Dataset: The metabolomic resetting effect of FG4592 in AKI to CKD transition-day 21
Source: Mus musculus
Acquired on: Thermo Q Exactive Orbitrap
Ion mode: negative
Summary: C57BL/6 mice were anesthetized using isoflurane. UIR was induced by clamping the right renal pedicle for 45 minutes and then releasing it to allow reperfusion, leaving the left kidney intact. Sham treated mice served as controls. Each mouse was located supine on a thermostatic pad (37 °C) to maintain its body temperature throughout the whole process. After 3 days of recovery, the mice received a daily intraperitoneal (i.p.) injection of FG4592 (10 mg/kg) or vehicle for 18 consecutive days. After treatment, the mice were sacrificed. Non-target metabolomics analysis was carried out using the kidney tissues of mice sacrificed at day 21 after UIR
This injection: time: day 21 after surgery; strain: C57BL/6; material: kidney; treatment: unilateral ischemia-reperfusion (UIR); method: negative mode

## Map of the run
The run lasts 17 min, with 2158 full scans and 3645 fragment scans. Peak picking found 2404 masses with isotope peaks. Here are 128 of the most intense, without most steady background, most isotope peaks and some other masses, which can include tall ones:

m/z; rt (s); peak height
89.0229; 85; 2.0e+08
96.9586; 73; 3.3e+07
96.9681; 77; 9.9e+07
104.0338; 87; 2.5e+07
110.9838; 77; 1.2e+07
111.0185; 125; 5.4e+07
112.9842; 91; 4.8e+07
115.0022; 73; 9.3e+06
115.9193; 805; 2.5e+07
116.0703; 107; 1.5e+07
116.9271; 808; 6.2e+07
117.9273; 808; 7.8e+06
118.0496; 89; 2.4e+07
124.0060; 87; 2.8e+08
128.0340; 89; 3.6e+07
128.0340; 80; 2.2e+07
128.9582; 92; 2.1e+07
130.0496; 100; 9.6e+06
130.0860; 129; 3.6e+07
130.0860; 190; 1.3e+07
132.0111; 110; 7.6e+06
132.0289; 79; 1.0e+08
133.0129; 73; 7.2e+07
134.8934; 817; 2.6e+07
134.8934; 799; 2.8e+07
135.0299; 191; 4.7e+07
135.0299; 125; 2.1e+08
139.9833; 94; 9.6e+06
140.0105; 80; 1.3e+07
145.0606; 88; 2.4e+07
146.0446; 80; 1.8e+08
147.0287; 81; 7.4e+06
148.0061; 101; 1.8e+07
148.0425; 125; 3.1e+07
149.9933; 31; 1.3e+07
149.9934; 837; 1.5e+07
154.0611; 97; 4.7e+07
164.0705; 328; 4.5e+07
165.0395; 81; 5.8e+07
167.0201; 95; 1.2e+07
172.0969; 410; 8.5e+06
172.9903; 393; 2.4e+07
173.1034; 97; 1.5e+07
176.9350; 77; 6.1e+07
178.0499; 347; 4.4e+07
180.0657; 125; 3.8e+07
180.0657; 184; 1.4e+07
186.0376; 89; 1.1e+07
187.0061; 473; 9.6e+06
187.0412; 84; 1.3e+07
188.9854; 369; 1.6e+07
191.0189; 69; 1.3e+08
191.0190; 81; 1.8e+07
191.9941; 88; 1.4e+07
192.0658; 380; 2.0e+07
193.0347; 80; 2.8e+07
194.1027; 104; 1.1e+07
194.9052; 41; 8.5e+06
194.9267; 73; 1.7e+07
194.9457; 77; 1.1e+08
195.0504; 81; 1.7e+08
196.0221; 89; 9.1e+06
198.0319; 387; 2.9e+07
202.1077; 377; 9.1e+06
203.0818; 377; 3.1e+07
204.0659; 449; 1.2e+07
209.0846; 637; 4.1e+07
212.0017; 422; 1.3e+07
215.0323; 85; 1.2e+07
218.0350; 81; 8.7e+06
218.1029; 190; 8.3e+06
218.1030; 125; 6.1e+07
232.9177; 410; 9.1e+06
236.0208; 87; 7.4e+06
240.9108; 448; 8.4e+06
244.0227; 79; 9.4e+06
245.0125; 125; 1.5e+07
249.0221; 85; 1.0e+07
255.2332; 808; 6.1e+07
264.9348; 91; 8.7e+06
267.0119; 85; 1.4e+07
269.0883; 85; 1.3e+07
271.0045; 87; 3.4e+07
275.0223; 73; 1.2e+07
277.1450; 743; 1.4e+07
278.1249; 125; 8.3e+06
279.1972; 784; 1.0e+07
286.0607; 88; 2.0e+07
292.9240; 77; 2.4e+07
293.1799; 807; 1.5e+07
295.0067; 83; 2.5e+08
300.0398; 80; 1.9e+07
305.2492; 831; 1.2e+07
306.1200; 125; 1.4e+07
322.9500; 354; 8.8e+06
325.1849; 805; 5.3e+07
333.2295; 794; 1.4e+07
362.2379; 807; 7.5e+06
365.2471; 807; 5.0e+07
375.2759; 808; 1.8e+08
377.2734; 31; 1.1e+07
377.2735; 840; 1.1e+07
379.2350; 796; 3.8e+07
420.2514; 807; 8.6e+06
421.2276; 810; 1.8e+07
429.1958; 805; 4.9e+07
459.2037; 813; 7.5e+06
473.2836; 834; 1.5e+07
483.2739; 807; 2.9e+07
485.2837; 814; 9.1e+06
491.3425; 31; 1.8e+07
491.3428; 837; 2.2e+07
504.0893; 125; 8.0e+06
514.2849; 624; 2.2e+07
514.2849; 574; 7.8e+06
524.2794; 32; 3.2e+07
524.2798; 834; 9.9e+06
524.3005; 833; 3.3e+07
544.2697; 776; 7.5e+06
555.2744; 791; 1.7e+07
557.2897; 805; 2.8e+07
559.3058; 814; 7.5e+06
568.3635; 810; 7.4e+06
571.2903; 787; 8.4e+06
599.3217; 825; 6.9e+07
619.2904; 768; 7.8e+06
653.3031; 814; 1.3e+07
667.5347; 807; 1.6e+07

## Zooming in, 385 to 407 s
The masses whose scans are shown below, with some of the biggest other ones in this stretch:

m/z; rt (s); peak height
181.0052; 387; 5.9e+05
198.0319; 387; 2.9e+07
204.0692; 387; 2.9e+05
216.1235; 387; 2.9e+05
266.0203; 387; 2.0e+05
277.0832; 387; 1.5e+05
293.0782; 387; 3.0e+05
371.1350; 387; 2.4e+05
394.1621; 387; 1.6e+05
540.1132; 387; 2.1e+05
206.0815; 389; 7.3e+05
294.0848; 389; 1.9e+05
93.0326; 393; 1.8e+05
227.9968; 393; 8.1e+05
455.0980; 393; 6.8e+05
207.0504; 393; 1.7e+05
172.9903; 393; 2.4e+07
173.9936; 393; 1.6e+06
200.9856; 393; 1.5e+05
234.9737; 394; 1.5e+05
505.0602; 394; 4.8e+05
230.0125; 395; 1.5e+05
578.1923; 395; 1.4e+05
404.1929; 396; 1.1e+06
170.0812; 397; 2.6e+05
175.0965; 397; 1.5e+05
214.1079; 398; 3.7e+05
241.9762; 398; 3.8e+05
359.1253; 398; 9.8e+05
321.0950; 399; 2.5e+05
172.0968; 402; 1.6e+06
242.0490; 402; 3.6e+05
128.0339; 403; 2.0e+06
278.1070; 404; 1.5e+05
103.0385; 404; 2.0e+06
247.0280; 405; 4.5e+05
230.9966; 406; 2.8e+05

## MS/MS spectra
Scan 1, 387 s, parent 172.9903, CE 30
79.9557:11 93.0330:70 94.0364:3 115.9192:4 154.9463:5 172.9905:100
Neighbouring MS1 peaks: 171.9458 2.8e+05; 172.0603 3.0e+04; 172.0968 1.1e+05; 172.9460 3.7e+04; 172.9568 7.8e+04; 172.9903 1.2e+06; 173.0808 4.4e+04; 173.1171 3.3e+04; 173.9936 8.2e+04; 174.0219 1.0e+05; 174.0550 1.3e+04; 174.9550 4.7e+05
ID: [M-H]- of C6H6O4S: Phenylsulfate, O=S(=O)(O)Oc1ccccc1. Estimated probability 0.93. Likely class: Organic sulfuric acids and derivatives.
Fragment ions:
  172.9905: C6H5O4S- (precursor)
  93.0330: C6H5O- loss of SO3
Ranked candidates for C6H6O4S [M-H]-:
  Phenylsulfate, O=S(=O)(O)Oc1ccccc1 0.93
  other 0.07

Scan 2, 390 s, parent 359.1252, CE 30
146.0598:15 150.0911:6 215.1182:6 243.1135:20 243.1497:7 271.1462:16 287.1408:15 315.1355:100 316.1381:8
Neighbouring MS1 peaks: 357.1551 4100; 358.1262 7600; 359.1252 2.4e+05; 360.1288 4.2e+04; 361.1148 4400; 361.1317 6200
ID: Ion C18H19N2O6-, likely [M-H]- of C18H20N2O6; structure open. Estimated probability 0.96. Likely class: Tetrapyrroles and derivatives.
Fragment ions:
  315.1355: C17H19N2O4- loss of CO2
  243.1497: C15H19N2O- loss of C3O5
  243.1135: C14H15N2O2- loss of C4H4O4
  215.1182: C13H15N2O- loss of C5H4O5
  150.0911: C9H12NO-
  146.0598: C9H8NO-
Ranked candidates for C18H20N2O6 [M-H]-:
  CC1=C(CCC(=O)O)C(=Cc2[nH]c(C=O)c(C)c2CCC(=O)O)NC1=O (in silico) 0.12
  other 0.88

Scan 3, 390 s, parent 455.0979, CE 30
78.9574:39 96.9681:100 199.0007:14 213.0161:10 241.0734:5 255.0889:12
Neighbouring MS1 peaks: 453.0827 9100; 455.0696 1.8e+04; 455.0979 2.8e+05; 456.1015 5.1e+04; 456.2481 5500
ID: C17H21N4O9P, seen as [M-H]-. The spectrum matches flavin mononucleotide, Cc1cc2nc3c(=O)[nH]c(=O)nc-3n(CC(O)C(O)C(O)COP(=O)(O)O)c2cc1C (MSI level 2). Class: Nucleosides, nucleotides, and analogues > Flavin nucleotides.
Fragment ions:
  96.9681: H2O4P- dihydrogen phosphate
  78.9574: O3P- metaphosphate

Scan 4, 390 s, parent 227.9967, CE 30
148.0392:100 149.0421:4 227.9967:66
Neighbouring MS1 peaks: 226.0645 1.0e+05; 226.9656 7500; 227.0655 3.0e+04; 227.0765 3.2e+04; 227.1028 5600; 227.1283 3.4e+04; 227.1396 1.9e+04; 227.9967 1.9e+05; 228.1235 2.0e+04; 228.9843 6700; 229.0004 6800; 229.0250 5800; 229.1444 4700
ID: Ion C8H6NO5S-, likely [M-H]- of C8H7NO5S; structure open. Estimated probability 0.95.
Fragment ions:
  227.9967: C8H6NO5S- (precursor)
  148.0392: C8H6NO2- loss of SO3
Ranked candidates for C8H7NO5S [M-H]-:
  (5-hydroxy-1H-indol-6-yl) hydrogen sulfate, O=S(=O)(O)Oc1cc2[nH]ccc2cc1O 0.07
  5,6-dihydroxyindole-1-sulfonic acid, O=S(=O)(O)n1ccc2cc(O)c(O)cc21 0.04
  N#CCc1ccc(O)c(OS(=O)(=O)O)c1 (in silico) 0.03
  other 0.86

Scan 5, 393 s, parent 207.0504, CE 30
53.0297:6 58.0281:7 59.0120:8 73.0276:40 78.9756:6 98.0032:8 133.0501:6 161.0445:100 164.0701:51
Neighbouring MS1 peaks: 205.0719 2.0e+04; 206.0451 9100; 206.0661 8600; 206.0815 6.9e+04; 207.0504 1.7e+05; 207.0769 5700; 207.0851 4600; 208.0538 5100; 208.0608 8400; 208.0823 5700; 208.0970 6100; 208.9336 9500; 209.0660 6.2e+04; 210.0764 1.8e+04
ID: Composition C7H11O7-; not identified further. Estimated probability 1.00.
Fragment ions:
  161.0445: C6H9O5- loss of CH2O2
  133.0501: C5H9O4- loss of C2H2O3
  73.0276: C3H5O2- loss of C4H6O5
  59.0120: C2H3O2- loss of C5H8O5

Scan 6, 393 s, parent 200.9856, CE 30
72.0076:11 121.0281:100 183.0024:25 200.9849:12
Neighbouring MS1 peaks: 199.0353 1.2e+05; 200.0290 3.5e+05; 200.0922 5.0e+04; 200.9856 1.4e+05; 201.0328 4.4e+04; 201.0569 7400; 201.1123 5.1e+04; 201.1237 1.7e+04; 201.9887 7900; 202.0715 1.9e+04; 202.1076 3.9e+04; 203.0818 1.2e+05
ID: Neutral losses: SO3 to 121.0281. Candidate ion formulas, none certain: C7H5O5S- 0.28.

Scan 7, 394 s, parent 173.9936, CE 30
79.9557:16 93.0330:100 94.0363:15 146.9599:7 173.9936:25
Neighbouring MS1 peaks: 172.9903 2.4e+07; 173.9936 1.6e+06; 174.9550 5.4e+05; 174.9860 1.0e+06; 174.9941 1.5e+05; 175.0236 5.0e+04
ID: Candidate ion formulas, none certain: C6H5ClNO3- 0.15.

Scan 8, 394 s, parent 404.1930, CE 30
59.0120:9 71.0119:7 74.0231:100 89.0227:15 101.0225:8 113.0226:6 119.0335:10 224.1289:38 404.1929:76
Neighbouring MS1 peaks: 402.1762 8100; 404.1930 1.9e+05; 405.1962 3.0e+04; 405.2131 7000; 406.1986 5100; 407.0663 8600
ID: Ion C18H30NO9-, likely [M-H]- of C18H31NO9; structure open. Estimated probability 0.98.
Fragment ions:
  404.1929: C18H30NO9- (precursor)
  224.1289: C12H18NO3- loss of C6H12O6
  119.0335: C4H7O4-
  113.0226: C5H5O3-
  101.0225: C4H5O3-
  89.0227: C3H5O3-
  74.0231: C2H4NO2-
  71.0119: C3H3O2-
  59.0120: C2H3O2-

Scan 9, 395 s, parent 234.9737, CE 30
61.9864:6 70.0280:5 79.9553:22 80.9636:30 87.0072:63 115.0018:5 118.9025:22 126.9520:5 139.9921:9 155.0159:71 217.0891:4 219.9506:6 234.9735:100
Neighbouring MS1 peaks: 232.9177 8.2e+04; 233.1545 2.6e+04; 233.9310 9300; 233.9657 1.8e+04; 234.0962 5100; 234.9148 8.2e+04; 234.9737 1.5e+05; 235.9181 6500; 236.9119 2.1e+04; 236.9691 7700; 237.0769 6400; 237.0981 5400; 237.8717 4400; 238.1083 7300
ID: Neutral losses: SO3 to 155.0159. Candidate ion formulas, none certain: C7H7O5S2- 0.62. The first would be C7H8O5S2 as [M-H]-. If C7H7O5S2-: peaks explained: 155.0159 C7H7O2S-, 126.9520 CH3O3S2-, 115.0018 C4H3O4-, 87.0072 C3H3O3-, 80.9636 HO3S-.

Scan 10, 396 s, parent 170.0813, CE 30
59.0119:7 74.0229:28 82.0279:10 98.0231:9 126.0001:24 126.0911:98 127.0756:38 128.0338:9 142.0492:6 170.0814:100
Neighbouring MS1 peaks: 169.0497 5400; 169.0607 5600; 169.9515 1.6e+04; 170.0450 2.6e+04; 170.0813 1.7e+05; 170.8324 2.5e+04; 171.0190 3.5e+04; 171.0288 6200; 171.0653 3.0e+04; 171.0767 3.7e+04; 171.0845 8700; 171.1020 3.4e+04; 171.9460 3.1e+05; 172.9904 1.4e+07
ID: Ion C8H12NO3-, likely [M-H]- of C8H13NO3; structure open. Estimated probability 0.94.
Fragment ions:
  170.0814: C8H12NO3- (precursor)
  142.0492: C6H8NO3- loss of C2H4
  128.0338: C5H6NO3- loss of C3H6
  127.0756: C7H11O2- loss of HNCO
  126.0911: C7H12NO- loss of CO2
  98.0231: C4H4NO2- loss of C4H8O
  82.0279: C4H4NO- loss of C4H8O2
  74.0229: C2H4NO2- loss of C6H8O
  59.0119: C2H3O2- loss of C6H9NO
Ranked candidates for C8H13NO3 [M-H]-:
  Epogymnolactam, CCCCC1(O)NC(=O)C2OC21 0.04
  4-(5-oxopyrrolidin-2-yl)butanoic acid, O=C(O)CCCC1CCC(=O)N1 0.04
  3-(5-oxopyrrolidin-2-yl)butanoic acid, CC(CC(=O)O)C1CCC(=O)N1 0.03
  other 0.89

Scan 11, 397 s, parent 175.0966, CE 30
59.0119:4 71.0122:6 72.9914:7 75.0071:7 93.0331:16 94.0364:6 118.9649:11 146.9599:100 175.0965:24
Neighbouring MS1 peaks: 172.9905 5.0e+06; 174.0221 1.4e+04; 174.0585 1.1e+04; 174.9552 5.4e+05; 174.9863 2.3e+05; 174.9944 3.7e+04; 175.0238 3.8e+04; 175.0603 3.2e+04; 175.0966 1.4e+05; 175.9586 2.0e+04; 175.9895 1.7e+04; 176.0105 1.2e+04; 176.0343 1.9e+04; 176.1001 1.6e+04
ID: Low-mass fragments fit 75.0071 C2H3O3-, 72.9914 C2HO3-, 71.0122 C3H3O2-. The spectrum may be mixed.

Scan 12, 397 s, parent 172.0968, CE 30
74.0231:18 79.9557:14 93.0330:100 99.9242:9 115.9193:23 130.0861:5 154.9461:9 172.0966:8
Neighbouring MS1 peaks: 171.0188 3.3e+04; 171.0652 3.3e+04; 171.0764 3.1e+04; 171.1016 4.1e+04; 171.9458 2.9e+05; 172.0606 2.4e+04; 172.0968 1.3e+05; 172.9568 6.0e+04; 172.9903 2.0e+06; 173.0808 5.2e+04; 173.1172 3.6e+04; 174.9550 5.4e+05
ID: Ion C8H14NO3-, likely [M-H]- of C8H15NO3; structure open. Estimated probability 0.95. Likely class: Carboxylic acids and derivatives.
Fragment ions:
  172.0966: C8H14NO3- (precursor)
  130.0861: C6H12NO2- loss of C2H2O
  93.0330: C6H5O-
  74.0231: C2H4NO2- loss of C6H10O
Ranked candidates for C8H15NO3 [M-H]-:
  N-acetyl-l-leucine, CC(=O)NC(CC(C)C)C(=O)O 0.37
  N-acetyl-d-norleucine, CCCCC(NC(C)=O)C(=O)O 0.09
  N-Acetyl-allo-isoleucine, CCC(C)C(NC(C)=O)C(=O)O 0.08
  other 0.46

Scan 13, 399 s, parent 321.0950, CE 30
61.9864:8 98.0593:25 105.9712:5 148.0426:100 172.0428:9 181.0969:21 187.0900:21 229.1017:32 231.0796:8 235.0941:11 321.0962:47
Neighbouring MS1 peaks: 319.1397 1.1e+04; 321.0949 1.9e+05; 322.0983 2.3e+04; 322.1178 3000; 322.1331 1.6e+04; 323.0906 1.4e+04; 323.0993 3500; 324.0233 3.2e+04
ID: Likely CSCCC(NC(=O)C(CCSC)NC(C)=O)C(=O)O or a close isomer (C12H22N2O4S2, [M-H]-). Estimated probability 0.74. Likely class: Carboxylic acids and derivatives.
Fragment ions:
  235.0941: C9H19N2OS2- loss of C3H2O3
  231.0796: C9H15N2O3S- loss of C3H6OS
  229.1017: C10H17N2O2S- loss of C2H4O2S
  187.0900: C8H15N2OS- loss of C4H6O3S
  181.0969: C9H13N2O2- loss of C3H8O2S2
  172.0428: C7H10NO2S- loss of C5H11NO2S
  148.0426: C5H10NO2S- loss of C7H11NO2S
  98.0593: C5H8NO-

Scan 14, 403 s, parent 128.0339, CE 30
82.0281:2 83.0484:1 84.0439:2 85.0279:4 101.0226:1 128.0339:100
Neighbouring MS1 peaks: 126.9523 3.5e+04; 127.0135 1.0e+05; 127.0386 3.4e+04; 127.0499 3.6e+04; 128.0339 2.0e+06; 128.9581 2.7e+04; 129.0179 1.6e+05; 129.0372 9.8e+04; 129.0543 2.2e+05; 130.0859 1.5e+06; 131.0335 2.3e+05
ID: Composition C5H6NO3-; not identified further. Estimated probability 1.00.
Fragment ions:
  128.0339: C5H6NO3- (precursor)
  101.0226: C4H5O3- loss of HCN
  85.0279: C4H5O2- loss of HNCO
  84.0439: C4H6NO- loss of CO2
  82.0281: C4H4NO- loss of CH2O2

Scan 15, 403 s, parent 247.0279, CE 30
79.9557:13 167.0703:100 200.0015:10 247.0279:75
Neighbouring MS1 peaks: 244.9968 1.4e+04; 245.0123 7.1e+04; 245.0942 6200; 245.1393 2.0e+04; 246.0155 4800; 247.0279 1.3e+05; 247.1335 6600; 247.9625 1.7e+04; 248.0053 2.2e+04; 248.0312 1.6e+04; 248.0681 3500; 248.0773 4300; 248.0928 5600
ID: Ion C9H11O6S-, likely [M-H]- of C9H12O6S; structure open. Estimated probability 0.98. Likely class: Organic sulfuric acids and derivatives.
Fragment ions:
  247.0279: C9H11O6S- (precursor)
  167.0703: C9H11O3- loss of SO3

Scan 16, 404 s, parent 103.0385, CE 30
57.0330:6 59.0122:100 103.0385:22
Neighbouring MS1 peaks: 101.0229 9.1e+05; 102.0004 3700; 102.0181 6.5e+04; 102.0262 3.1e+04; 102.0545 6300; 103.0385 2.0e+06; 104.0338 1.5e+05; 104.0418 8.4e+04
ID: Composition C4H7O3-; not identified further. Estimated probability 1.00.
Fragment ions:
  103.0385: C4H7O3- (precursor)
  59.0122: C2H3O2- loss of C2H4O
  57.0330: C3H5O- loss of CH2O2

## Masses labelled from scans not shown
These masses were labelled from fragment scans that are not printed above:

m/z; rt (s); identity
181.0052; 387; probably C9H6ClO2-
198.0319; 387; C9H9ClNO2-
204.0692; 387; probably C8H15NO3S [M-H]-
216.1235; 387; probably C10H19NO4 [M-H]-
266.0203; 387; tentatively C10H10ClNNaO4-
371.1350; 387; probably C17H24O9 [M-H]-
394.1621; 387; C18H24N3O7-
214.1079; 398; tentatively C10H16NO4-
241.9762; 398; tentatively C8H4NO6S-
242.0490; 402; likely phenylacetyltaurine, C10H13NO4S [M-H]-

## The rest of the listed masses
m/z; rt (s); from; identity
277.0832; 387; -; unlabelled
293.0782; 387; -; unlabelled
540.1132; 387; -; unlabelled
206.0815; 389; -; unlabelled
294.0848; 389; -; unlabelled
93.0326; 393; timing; probably an in-source fragment of the molecule that gives 172.9903 (Phenylsulfate)
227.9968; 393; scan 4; probably C8H7NO5S [M-H]-
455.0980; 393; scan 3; putatively flavin mononucleotide, C17H21N4O9P [M-H]-
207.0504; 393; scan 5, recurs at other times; C7H11O7- (perhaps background, or a peak's tail)
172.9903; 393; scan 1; Phenylsulfate, C6H6O4S [M-H]-
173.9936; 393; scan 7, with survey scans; probably an isotope peak of 172.9903
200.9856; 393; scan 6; unlabelled
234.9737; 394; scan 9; unlabelled
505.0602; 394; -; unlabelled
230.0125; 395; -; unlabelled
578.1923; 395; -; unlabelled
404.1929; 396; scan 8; probably C18H31NO9 [M-H]-
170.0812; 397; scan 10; probably C8H13NO3 [M-H]-
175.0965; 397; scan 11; unlabelled
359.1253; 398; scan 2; probably C18H20N2O6 [M-H]-
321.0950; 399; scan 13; likely CSCCC(NC(=O)C(CCSC)NC(C)=O)C(=O)O or an isomer, C12H22N2O4S2 [M-H]-
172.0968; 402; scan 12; probably C8H15NO3 [M-H]-
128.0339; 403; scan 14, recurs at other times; C5H6NO3- (perhaps background, or a peak's tail)
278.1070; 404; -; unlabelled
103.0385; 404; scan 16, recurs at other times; C4H7O3- (perhaps background, or a peak's tail)
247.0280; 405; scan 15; probably C9H12O6S [M-H]-
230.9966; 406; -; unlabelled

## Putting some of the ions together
- At 393 s, 2 masses probably come from one molecule, Phenylsulfate (C6H6O4S): 172.9903 [M-H]- and 93.0326 fragment.